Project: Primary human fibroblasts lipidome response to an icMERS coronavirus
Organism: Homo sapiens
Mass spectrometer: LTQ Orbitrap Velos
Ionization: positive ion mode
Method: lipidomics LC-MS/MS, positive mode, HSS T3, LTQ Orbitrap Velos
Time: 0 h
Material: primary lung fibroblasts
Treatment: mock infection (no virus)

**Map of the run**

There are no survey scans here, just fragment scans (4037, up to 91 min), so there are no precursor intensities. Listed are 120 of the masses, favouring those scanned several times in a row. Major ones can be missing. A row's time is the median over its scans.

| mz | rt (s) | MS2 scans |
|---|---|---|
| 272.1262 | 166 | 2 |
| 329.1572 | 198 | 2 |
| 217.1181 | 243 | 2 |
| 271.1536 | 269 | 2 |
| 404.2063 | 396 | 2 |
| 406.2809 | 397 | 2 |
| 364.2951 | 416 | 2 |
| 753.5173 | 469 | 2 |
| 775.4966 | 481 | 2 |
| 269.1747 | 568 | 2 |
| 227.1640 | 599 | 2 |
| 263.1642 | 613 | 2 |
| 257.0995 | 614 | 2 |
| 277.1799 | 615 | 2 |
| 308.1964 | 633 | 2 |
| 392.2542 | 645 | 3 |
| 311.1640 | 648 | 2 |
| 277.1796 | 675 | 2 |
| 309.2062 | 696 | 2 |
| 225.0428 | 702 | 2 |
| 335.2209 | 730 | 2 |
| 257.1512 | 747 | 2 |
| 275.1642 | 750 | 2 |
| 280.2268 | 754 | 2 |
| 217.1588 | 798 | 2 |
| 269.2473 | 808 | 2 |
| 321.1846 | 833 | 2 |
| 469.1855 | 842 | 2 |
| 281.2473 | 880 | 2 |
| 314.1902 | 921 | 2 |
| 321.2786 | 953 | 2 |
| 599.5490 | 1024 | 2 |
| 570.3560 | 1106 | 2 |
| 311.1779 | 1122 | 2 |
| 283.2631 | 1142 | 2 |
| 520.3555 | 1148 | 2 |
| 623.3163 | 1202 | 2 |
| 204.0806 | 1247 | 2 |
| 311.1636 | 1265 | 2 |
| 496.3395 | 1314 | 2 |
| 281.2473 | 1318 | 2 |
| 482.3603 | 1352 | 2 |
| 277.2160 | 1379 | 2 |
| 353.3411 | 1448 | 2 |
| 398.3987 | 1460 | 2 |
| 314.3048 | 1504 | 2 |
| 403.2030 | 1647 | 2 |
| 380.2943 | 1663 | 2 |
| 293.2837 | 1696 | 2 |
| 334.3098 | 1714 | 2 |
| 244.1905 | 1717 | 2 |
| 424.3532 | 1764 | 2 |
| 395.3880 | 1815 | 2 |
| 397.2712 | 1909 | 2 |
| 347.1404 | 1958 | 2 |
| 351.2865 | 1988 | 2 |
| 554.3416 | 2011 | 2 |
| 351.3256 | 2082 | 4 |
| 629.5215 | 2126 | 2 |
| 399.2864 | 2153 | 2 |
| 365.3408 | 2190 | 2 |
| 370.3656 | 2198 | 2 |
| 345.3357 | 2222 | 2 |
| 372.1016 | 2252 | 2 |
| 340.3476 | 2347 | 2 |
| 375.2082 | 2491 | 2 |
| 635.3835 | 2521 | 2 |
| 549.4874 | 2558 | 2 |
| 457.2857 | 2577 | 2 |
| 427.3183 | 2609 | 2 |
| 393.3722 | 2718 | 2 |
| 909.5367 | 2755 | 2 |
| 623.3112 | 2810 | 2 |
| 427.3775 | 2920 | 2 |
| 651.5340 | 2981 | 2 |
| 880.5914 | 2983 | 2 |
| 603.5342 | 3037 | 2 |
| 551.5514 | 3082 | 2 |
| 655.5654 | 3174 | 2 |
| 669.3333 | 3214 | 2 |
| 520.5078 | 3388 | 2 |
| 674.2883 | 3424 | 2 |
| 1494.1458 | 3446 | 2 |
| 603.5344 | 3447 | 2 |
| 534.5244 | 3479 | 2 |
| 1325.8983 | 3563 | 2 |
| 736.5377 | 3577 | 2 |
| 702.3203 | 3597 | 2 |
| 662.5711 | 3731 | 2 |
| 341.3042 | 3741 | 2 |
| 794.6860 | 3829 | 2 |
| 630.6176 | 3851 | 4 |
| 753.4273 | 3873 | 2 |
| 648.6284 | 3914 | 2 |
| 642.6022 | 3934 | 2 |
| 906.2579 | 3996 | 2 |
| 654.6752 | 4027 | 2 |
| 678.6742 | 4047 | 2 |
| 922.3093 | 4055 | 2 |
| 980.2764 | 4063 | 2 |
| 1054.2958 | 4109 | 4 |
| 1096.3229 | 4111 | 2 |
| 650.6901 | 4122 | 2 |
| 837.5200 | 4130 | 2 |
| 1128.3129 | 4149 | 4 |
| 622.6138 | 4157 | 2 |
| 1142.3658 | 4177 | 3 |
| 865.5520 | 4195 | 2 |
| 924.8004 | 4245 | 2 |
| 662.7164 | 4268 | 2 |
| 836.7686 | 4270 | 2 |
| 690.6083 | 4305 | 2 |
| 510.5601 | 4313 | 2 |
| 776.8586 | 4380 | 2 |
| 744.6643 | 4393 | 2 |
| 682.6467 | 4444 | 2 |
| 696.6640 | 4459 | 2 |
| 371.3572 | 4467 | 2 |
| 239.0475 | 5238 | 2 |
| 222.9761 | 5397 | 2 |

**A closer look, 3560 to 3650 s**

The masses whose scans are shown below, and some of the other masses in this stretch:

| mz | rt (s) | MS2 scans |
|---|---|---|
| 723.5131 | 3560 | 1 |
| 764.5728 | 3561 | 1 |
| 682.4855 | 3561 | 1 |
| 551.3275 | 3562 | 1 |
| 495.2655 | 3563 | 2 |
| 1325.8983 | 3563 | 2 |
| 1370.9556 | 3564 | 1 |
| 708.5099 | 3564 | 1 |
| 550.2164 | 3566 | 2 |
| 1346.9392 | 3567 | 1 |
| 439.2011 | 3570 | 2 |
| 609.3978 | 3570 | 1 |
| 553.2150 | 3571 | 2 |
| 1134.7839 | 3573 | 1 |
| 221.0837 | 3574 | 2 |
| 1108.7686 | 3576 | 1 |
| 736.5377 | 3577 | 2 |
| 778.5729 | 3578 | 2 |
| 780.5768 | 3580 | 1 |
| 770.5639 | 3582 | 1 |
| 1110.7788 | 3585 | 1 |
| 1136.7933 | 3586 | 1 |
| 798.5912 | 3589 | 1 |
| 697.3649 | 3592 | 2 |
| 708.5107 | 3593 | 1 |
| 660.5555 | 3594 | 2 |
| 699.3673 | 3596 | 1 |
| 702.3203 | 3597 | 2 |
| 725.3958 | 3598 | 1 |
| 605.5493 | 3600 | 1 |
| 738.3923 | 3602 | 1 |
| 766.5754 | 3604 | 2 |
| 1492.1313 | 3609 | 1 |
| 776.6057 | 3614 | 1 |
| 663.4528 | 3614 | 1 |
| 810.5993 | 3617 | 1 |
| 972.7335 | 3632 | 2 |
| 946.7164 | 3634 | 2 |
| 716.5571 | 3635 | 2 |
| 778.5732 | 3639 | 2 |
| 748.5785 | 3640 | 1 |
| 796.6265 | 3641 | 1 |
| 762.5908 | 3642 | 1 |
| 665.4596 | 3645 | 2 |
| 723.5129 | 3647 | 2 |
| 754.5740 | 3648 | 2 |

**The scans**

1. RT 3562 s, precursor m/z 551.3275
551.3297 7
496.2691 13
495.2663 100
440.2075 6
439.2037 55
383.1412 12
C34H48O4P+; most likely C34H47O4P as [M+H]+. No structure assigned.
Structure candidates for C34H47O4P [M+H]+, most likely first:
- 0.14 bis(2,4-ditert-butylphenyl) phenyl phosphate, CC(C)(C)c1ccc(OP(=O)(Oc2ccccc2)Oc2ccc(C(C)(C)C)cc2C(C)(C)C)c(C(C)(C)C)c1
- 0.03 CC(C)(C)c1ccc(OP(=O)(Oc2ccc(C(C)(C)C)cc2)Oc2ccc(C(C)(C)C)cc2C(C)(C)C)cc1 (in silico)
- 0.83 something else

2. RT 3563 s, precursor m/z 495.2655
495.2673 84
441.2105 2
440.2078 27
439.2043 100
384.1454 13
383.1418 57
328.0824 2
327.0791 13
Ion formula C30H40O4P+; adduct and structure open. Class: Organic phosphoric acids and derivatives.

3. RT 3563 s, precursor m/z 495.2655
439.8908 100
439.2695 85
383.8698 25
Ion formula C30H40O4P+; adduct and structure open. This scan alone may not settle the call. Some main peaks are unassigned, so the spectrum may be mixed.

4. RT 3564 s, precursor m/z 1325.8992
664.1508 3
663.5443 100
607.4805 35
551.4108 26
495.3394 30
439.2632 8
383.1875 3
Ion formula probably C84H127O8P2+. This ion alone may not settle the call. Some main peaks are unassigned, so the spectrum may be mixed.

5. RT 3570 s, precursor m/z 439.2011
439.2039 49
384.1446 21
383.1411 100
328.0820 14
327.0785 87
C26H32O4P+; most likely C26H31O4P as [M+H]+. No structure assigned.

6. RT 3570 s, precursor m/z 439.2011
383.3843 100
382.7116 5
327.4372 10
Ion formula probably C26H32O4P+. This scan alone may not settle the call. Some main peaks are unassigned, so the spectrum may be mixed.

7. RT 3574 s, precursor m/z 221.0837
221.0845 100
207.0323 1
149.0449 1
Reads as siloxane background ion.

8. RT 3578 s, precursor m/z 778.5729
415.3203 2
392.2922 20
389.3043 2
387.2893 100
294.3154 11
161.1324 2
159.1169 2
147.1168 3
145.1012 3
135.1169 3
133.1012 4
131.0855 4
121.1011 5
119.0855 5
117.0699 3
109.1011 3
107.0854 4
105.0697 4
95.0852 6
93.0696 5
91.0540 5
Ion formula C45H81NO7P+; adduct and structure open.

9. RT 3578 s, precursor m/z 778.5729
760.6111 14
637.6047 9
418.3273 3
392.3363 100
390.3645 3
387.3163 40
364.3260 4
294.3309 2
Ion formula C45H81NO7P+; adduct and structure open. This scan alone may not settle the call.

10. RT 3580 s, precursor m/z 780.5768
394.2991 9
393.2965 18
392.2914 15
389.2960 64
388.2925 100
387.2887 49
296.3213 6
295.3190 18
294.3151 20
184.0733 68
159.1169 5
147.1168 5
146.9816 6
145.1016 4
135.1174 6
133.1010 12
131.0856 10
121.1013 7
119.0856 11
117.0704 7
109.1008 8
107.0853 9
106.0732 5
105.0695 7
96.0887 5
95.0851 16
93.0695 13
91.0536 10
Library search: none. No formula scored well. Small ions: 133.1010 C10H13+, 119.0856 C9H11+, 95.0851 C7H11+, 93.0695 C7H9+, 91.0536 C7H7+.

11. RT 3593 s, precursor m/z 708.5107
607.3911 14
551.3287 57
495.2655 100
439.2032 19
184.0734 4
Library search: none. Tentative formulas, best first: C44H71NO4P+, score 0.14.

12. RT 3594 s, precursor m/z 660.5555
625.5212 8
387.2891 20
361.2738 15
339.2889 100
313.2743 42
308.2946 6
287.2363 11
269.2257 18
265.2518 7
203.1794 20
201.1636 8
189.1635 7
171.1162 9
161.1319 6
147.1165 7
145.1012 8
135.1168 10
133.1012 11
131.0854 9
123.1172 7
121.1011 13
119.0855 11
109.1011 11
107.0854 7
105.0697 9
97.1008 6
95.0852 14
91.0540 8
[M+NH4]+ of DG 38:5, C41H70O5 (rule-based lipid annotation).

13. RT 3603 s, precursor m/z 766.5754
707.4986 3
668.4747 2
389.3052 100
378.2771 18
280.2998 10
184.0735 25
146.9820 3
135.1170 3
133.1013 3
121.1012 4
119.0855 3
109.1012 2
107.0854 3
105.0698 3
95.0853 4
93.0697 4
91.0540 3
Ion formula C44H81NO7P+; adduct and structure open.

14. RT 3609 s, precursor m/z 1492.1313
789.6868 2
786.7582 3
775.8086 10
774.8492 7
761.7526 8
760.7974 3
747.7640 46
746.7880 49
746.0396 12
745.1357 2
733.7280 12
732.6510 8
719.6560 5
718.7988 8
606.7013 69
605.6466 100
Ion formula C82H161N2O16P2+; adduct and structure open. This ion alone may not settle the call. Some main peaks are unassigned, so the spectrum may be mixed.

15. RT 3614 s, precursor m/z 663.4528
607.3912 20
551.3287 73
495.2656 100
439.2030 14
Likely Tris(2,4-di-tert-butylphenyl)phosphate, CC(C)(C)c1ccc(OP(=O)(Oc2ccc(C(C)(C)C)cc2C(C)(C)C)Oc2ccc(C(C)(C)C)cc2C(C)(C)C)c(C(C)(C)C)c1 (C42H63O4P, [M+H]+).
Structure candidates for C42H63O4P [M+H]+, most likely first:
- 0.80 Tris(2,4-di-tert-butylphenyl)phosphate, CC(C)(C)c1ccc(OP(=O)(Oc2ccc(C(C)(C)C)cc2C(C)(C)C)Oc2ccc(C(C)(C)C)cc2C(C)(C)C)c(C(C)(C)C)c1
- 0.04 tris(3,5-ditert-butylphenyl) phosphate, CC(C)(C)c1cc(OP(=O)(Oc2cc(C(C)(C)C)cc(C(C)(C)C)c2)Oc2cc(C(C)(C)C)cc(C(C)(C)C)c2)cc(C(C)(C)C)c1
- 0.16 something else

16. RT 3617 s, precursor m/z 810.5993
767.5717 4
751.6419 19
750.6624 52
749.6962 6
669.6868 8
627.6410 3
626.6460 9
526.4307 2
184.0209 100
Ion formula probably C46H85NO8P+.

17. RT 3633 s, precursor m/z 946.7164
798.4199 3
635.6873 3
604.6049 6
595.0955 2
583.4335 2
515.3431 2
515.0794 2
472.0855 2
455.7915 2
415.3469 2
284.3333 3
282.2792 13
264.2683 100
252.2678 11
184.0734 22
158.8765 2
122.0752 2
C52H100NO13+; most likely C52H99NO13 as [M+H]+. No structure assigned.

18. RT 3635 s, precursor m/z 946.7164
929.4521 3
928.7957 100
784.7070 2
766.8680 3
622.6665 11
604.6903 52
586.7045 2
Ion formula C52H100NO13+; adduct and structure open. This scan alone may not settle the call. Some main peaks are unassigned, so the spectrum may be mixed.

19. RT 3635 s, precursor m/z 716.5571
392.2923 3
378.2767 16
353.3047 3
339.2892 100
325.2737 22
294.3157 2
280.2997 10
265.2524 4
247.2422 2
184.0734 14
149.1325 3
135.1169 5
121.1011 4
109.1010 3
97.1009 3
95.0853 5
C40H79NO7P+; most likely C40H78NO7P as [M+H]+. No structure assigned. Class: Glycerophospholipids.

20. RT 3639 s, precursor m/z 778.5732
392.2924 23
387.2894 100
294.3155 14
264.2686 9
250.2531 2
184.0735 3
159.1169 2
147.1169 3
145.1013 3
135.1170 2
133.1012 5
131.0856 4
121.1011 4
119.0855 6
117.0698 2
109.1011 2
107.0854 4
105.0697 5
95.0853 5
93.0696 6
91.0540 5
Ion formula C45H81NO7P+; adduct and structure open. Class: Glycerophospholipids.

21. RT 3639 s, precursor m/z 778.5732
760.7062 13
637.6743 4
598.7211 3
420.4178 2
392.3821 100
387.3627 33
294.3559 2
Ion formula probably C45H81NO7P+. Some main peaks are unassigned, so the spectrum may be mixed.

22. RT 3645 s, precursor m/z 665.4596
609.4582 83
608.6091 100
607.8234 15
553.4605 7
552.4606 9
Ion formula probably C42H64O4P+. What was isolated is the M+2 isotope of that ion.

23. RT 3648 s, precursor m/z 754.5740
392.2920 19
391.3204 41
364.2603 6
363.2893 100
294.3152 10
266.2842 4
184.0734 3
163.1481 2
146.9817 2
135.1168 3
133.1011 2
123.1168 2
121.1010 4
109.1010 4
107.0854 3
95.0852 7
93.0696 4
Ion formula C43H81NO7P+; adduct and structure open.

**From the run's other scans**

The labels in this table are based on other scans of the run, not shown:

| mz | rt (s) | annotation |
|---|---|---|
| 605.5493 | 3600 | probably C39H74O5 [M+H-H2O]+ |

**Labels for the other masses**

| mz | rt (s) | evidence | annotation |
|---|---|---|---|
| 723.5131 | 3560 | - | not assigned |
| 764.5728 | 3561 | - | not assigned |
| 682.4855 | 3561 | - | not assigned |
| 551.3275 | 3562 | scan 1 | probably C34H47O4P [M+H]+ |
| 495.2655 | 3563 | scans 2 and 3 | C30H40O4P+ |
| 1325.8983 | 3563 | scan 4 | tentatively C84H127O8P2+ (the spectrum may be mixed) |
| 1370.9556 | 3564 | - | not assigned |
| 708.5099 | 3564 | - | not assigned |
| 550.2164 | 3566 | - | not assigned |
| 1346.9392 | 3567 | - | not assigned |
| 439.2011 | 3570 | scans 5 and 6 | probably C26H31O4P [M+H]+ |
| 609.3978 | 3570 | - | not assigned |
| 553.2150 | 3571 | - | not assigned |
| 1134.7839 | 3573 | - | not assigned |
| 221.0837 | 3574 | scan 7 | probably a siloxane background ion |
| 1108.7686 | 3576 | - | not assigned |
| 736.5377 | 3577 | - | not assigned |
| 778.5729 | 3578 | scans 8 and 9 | C45H81NO7P+ |
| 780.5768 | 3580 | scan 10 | not assigned |
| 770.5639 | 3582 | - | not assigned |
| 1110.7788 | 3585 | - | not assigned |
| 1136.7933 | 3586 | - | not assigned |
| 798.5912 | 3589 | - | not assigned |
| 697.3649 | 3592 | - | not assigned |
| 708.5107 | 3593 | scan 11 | not assigned |
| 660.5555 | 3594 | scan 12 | DG 38:5, C41H70O5 [M+NH4]+ |
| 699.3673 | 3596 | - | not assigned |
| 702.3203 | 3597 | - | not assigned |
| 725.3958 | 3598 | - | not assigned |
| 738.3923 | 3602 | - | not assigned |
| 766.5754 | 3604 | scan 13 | C44H81NO7P+ |
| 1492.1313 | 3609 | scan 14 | probably C82H161N2O16P2+ (the spectrum may be mixed) |
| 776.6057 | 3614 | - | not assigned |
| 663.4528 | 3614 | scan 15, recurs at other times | likely Tris(2,4-di-tert-butylphenyl)phosphate, C42H63O4P [M+H]+, usually a lab contaminant (perhaps background, or a peak's tail) |
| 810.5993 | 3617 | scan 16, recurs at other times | tentatively C46H85NO8P+ (perhaps background, or a peak's tail) |
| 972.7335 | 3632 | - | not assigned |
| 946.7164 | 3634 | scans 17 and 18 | probably C52H99NO13 [M+H]+ |
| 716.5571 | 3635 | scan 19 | probably C40H78NO7P [M+H]+ |
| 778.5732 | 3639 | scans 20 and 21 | C45H81NO7P+ |
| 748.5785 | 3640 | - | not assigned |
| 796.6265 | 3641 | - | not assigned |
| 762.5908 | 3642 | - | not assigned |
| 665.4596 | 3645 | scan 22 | perhaps an isotope peak of C42H64O4P+ |
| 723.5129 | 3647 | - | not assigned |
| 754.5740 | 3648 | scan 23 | C43H81NO7P+ |